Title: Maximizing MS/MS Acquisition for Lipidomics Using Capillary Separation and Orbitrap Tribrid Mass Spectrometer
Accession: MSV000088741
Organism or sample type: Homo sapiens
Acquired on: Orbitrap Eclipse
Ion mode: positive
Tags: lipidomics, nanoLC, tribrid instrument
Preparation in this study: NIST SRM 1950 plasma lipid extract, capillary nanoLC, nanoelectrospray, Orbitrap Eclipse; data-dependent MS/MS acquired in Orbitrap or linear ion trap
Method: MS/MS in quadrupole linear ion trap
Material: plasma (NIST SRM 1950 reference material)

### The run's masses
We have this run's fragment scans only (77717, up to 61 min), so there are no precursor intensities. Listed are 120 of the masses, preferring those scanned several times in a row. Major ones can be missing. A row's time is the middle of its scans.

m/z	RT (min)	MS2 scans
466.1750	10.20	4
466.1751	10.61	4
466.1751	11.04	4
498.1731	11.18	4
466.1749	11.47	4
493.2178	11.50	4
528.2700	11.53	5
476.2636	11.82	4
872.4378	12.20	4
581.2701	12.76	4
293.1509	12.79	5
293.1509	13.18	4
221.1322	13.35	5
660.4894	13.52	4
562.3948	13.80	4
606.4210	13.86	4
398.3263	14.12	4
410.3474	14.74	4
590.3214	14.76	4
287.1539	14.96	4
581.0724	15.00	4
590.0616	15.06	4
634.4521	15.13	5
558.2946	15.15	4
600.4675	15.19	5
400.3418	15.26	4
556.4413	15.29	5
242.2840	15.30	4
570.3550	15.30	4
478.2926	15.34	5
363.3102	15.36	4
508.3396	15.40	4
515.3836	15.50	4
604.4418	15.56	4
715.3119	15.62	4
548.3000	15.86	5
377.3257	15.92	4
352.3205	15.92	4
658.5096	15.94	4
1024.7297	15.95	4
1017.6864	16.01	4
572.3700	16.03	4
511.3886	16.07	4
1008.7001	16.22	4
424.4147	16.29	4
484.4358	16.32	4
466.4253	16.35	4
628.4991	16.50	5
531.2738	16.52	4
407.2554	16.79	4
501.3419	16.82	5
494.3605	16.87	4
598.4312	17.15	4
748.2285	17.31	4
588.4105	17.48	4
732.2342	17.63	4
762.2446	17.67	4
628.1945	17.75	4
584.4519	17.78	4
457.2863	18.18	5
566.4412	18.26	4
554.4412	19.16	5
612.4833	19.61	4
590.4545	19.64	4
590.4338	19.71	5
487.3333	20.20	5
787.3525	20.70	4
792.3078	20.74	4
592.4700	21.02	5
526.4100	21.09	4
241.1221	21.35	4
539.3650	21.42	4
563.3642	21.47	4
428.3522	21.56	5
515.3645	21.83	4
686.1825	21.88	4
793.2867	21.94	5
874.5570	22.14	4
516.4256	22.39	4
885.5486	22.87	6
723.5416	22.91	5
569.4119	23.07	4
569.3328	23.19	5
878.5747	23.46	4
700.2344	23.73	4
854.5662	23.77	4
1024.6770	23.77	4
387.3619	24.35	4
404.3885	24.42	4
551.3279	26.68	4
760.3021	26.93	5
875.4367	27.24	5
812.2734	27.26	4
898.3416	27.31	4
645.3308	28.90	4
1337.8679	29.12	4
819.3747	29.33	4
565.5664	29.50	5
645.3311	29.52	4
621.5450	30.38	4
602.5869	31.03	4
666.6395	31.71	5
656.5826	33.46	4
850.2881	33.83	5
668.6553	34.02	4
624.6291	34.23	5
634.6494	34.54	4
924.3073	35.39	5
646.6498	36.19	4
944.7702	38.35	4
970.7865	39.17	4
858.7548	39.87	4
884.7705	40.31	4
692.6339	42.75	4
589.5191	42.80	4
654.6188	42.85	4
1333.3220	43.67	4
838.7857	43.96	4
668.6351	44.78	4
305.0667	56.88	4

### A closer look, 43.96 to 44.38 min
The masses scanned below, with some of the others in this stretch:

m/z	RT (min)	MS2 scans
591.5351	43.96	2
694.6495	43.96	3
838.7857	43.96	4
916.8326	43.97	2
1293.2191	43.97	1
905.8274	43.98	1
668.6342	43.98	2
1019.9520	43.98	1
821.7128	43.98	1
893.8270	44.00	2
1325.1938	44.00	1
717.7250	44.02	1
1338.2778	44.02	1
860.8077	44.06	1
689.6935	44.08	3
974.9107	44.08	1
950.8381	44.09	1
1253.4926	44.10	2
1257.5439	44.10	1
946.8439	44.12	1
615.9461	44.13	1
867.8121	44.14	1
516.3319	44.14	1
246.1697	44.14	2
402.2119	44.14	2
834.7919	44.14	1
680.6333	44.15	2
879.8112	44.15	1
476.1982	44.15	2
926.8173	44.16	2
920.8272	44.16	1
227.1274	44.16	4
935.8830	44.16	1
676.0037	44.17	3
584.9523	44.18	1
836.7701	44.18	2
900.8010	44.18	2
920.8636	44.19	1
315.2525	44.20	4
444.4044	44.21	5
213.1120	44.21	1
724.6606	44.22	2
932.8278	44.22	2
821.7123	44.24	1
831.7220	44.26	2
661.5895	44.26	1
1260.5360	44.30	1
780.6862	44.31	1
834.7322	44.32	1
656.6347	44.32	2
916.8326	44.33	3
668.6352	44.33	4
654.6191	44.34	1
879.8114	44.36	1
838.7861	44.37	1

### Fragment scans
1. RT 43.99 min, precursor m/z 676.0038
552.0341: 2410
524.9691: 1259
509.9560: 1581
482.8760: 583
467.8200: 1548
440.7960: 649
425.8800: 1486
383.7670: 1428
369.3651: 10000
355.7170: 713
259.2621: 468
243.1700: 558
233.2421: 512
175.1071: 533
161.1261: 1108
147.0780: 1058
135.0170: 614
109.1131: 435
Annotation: Likely inorganic or metal-containing ion. A better scan would help confirm this. Confidence 0.78.

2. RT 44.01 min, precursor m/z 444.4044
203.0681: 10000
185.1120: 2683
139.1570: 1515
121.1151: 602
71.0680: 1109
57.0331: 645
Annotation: Composition C26H54NO4+; not identified further. A better scan would help confirm this. Some main peaks are unassigned, so the spectrum may be mixed.

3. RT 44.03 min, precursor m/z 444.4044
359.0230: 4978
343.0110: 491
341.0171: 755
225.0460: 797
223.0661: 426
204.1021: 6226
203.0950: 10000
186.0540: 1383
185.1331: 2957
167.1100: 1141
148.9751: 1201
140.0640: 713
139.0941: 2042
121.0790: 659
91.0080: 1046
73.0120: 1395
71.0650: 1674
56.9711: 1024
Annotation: Tentative composition C26H54NO4+.

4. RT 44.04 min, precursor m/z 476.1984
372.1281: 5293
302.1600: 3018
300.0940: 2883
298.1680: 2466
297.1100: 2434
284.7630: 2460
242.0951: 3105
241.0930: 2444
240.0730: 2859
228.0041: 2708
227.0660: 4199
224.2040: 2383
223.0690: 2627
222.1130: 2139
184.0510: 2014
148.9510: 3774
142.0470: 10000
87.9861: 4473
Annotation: Formula: undetermined. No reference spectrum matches.

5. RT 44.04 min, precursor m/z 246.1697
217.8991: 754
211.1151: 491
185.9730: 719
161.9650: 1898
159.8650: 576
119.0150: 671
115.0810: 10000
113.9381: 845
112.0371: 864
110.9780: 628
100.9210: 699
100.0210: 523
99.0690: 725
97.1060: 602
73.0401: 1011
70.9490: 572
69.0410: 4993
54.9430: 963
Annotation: Tentative composition C12H24NO4+. A better scan would help confirm this. Some main peaks are unassigned, so the spectrum may be mixed.

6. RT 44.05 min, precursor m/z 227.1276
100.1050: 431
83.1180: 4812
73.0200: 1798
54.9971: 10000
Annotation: Composition C12H19O4+; not identified further. A better scan would help confirm this. Some main peaks are unassigned, so the spectrum may be mixed.

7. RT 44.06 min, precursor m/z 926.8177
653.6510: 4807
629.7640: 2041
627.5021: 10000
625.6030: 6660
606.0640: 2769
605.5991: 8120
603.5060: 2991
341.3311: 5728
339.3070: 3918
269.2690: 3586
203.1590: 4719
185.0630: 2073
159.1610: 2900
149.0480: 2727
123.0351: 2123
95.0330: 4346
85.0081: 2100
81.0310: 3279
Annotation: Tentative composition C59H108NO6+.

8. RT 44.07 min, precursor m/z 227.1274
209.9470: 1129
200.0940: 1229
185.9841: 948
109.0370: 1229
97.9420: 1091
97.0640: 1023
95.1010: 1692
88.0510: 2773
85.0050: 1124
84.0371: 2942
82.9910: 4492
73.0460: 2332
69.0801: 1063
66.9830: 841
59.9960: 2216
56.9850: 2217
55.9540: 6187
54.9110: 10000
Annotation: Tentative composition C12H19O4+. A better scan would help confirm this. Some main peaks are unassigned, so the spectrum may be mixed.

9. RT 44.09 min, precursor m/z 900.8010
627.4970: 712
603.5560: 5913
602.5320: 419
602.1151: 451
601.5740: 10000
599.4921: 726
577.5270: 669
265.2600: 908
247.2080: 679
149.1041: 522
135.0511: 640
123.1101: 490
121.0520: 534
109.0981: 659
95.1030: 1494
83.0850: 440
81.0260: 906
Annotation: Composition C57H106NO6+; not identified further. Confidence 0.92. Likely class: Glycerolipids.
Fragment ions: 83.0850: C6H11+ | 601.5740: C37H77O5+ | 602.5320: C35H72NO6+

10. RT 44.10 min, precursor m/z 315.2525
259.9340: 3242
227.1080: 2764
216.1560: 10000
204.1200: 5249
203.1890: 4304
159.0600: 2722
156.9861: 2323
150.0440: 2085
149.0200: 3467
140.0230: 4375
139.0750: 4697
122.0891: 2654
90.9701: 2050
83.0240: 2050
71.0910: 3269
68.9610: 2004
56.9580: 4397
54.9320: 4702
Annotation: Tentative composition C18H35O4+. A better scan would help confirm this. Some main peaks are unassigned, so the spectrum may be mixed.

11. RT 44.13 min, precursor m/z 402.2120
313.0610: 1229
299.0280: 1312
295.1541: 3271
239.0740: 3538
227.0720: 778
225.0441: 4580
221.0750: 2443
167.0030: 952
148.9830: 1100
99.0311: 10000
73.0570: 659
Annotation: Likely siloxane background ion. A better scan would help confirm this. Confidence 0.93.

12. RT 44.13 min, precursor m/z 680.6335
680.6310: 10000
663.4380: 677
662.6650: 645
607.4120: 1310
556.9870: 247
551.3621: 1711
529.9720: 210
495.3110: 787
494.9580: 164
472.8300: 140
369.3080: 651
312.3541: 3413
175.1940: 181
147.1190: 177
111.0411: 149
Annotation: Tentative composition C46H82NO2+. A better scan would help confirm this.

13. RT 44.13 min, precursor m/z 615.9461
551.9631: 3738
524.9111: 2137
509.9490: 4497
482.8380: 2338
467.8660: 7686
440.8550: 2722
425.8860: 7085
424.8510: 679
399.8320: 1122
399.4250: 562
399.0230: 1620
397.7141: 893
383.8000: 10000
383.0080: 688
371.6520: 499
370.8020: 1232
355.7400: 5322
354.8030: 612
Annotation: Likely inorganic or metal-containing ion. Confidence 0.65.

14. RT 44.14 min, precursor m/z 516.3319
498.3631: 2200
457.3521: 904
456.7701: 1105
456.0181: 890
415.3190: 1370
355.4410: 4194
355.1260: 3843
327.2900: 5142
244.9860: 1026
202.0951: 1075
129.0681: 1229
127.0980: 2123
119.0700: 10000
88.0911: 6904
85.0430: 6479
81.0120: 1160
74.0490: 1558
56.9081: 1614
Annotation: Tentative composition C30H46NO6+. Some main peaks are unassigned, so the spectrum may be mixed.

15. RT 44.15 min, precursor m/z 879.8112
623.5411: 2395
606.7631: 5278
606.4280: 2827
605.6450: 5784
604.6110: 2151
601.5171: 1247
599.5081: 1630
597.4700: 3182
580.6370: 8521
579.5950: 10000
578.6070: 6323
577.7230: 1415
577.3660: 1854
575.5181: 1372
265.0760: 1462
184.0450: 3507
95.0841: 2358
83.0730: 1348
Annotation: Tentative composition C54H107N2O6+. This ion alone may not settle the call. Confidence 0.79.
Fragment ions: 580.6370: C39H82NO+

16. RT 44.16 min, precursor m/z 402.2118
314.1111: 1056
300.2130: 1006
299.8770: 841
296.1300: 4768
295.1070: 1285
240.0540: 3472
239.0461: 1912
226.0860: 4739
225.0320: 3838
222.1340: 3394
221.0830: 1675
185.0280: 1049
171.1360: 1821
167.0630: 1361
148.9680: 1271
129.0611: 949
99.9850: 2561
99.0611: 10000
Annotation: Likely siloxane background ion. A better scan would help confirm this. Confidence 0.93.

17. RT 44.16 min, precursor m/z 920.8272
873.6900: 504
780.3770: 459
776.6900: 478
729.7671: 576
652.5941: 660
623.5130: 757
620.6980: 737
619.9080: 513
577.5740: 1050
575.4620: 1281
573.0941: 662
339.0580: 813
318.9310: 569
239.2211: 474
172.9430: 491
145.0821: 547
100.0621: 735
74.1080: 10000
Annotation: Tentative composition C57H110NO7+. This ion alone may not settle the call. Some main peaks are unassigned, so the spectrum may be mixed.

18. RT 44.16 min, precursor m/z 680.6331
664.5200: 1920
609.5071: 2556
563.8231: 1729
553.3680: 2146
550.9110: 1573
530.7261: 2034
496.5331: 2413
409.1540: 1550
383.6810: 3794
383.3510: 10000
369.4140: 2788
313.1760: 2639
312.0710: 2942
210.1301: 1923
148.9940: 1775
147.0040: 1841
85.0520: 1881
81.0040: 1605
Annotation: Tentative composition C46H82NO2+. A better scan would help confirm this. Some main peaks are unassigned, so the spectrum may be mixed.

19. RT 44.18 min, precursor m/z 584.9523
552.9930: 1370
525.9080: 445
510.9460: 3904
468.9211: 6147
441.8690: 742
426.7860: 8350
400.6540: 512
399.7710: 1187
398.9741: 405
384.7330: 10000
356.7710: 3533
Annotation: Likely inorganic or metal-containing ion. Confidence 0.65.

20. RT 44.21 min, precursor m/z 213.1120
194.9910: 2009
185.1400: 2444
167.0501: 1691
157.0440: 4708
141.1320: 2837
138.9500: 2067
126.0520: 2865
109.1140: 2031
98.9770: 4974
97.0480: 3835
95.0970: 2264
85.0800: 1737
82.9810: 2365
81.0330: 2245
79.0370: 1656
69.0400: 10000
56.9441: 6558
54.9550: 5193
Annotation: Formula: undetermined. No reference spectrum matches.

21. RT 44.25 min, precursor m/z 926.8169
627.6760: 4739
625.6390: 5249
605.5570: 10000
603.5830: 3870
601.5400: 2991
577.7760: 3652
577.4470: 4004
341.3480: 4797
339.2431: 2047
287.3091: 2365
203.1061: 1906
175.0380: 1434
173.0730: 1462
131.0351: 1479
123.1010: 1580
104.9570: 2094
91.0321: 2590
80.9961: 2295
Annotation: Tentative composition C59H108NO6+.

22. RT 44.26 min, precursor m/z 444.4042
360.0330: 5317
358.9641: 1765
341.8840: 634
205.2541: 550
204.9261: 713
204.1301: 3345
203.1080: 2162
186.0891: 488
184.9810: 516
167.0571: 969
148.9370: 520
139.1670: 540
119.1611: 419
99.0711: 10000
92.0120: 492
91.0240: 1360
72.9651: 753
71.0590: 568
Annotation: Composition C26H54NO4+; not identified further. A better scan would help confirm this. Some main peaks are unassigned, so the spectrum may be mixed.

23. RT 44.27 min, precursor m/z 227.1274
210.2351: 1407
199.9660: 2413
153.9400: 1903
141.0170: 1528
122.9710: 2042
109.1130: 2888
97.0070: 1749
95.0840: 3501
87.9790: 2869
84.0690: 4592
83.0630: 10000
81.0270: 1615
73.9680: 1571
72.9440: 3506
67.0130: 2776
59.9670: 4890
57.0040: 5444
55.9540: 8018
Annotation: Tentative composition C12H19O4+. A better scan would help confirm this. Some main peaks are unassigned, so the spectrum may be mixed.

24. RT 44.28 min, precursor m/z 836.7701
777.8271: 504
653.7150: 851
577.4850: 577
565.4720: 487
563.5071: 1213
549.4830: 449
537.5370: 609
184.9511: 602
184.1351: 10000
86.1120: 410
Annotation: Tentative composition C52H102NO6+. Some main peaks are unassigned, so the spectrum may be mixed.

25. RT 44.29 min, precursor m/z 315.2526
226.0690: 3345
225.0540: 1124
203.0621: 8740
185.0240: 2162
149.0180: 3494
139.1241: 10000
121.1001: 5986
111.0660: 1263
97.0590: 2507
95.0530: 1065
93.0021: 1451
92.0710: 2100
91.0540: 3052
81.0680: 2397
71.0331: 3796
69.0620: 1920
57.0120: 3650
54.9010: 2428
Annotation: Formula: undetermined. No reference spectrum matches.

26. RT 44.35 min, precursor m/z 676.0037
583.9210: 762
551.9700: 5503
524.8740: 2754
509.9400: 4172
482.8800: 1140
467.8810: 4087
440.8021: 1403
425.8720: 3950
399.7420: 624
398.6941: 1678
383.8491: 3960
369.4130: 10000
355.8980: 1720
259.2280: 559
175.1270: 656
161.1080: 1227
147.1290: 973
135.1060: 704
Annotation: Likely inorganic or metal-containing ion. Confidence 0.65.

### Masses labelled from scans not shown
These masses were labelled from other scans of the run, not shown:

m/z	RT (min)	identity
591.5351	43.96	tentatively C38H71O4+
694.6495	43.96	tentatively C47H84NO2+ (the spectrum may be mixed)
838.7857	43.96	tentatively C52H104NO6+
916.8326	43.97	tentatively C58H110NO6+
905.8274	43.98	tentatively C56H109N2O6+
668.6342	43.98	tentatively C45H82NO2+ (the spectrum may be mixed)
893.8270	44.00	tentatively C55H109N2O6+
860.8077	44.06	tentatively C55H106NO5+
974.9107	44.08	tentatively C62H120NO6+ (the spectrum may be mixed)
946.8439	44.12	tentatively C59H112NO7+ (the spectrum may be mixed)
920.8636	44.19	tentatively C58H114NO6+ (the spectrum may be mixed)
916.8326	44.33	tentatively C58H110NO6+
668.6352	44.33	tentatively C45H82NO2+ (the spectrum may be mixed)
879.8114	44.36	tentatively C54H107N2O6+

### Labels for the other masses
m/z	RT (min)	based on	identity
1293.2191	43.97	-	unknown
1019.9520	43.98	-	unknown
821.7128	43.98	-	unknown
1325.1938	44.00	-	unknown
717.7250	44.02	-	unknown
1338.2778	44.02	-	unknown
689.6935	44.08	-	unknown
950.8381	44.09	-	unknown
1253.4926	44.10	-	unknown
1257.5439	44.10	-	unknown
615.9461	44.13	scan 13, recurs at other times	probably an inorganic or metal-containing ion (perhaps background, or a peak's tail)
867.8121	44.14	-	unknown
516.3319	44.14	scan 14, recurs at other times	tentatively C30H46NO6+ (the spectrum may be mixed) (perhaps background, or a peak's tail)
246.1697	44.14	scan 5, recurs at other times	tentatively C12H24NO4+ (the spectrum may be mixed) (perhaps background, or a peak's tail)
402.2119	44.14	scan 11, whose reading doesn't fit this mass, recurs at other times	unknown (perhaps background, or a peak's tail)
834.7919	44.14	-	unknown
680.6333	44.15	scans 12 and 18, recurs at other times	tentatively C46H82NO2+ (perhaps background, or a peak's tail)
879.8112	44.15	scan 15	tentatively C54H107N2O6+
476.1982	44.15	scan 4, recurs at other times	unknown (perhaps background, or a peak's tail)
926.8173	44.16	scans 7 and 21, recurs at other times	tentatively C59H108NO6+ (perhaps background, or a peak's tail)
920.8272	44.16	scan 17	tentatively C57H110NO7+ (the spectrum may be mixed)
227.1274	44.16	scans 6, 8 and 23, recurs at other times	probably C12H19O4+ (the spectrum may be mixed) (perhaps background, or a peak's tail)
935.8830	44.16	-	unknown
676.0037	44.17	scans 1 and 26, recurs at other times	probably an inorganic or metal-containing ion (perhaps background, or a peak's tail)
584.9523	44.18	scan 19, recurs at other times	probably an inorganic or metal-containing ion (perhaps background, or a peak's tail)
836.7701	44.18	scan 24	tentatively C52H102NO6+ (the spectrum may be mixed)
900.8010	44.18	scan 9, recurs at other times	C57H106NO6+ (perhaps background, or a peak's tail)
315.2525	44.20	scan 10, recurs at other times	tentatively C18H35O4+ (the spectrum may be mixed) (perhaps background, or a peak's tail)
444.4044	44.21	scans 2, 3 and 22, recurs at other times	probably C26H54NO4+ (the spectrum may be mixed) (perhaps background, or a peak's tail)
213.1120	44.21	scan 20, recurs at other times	unknown (perhaps background, or a peak's tail)
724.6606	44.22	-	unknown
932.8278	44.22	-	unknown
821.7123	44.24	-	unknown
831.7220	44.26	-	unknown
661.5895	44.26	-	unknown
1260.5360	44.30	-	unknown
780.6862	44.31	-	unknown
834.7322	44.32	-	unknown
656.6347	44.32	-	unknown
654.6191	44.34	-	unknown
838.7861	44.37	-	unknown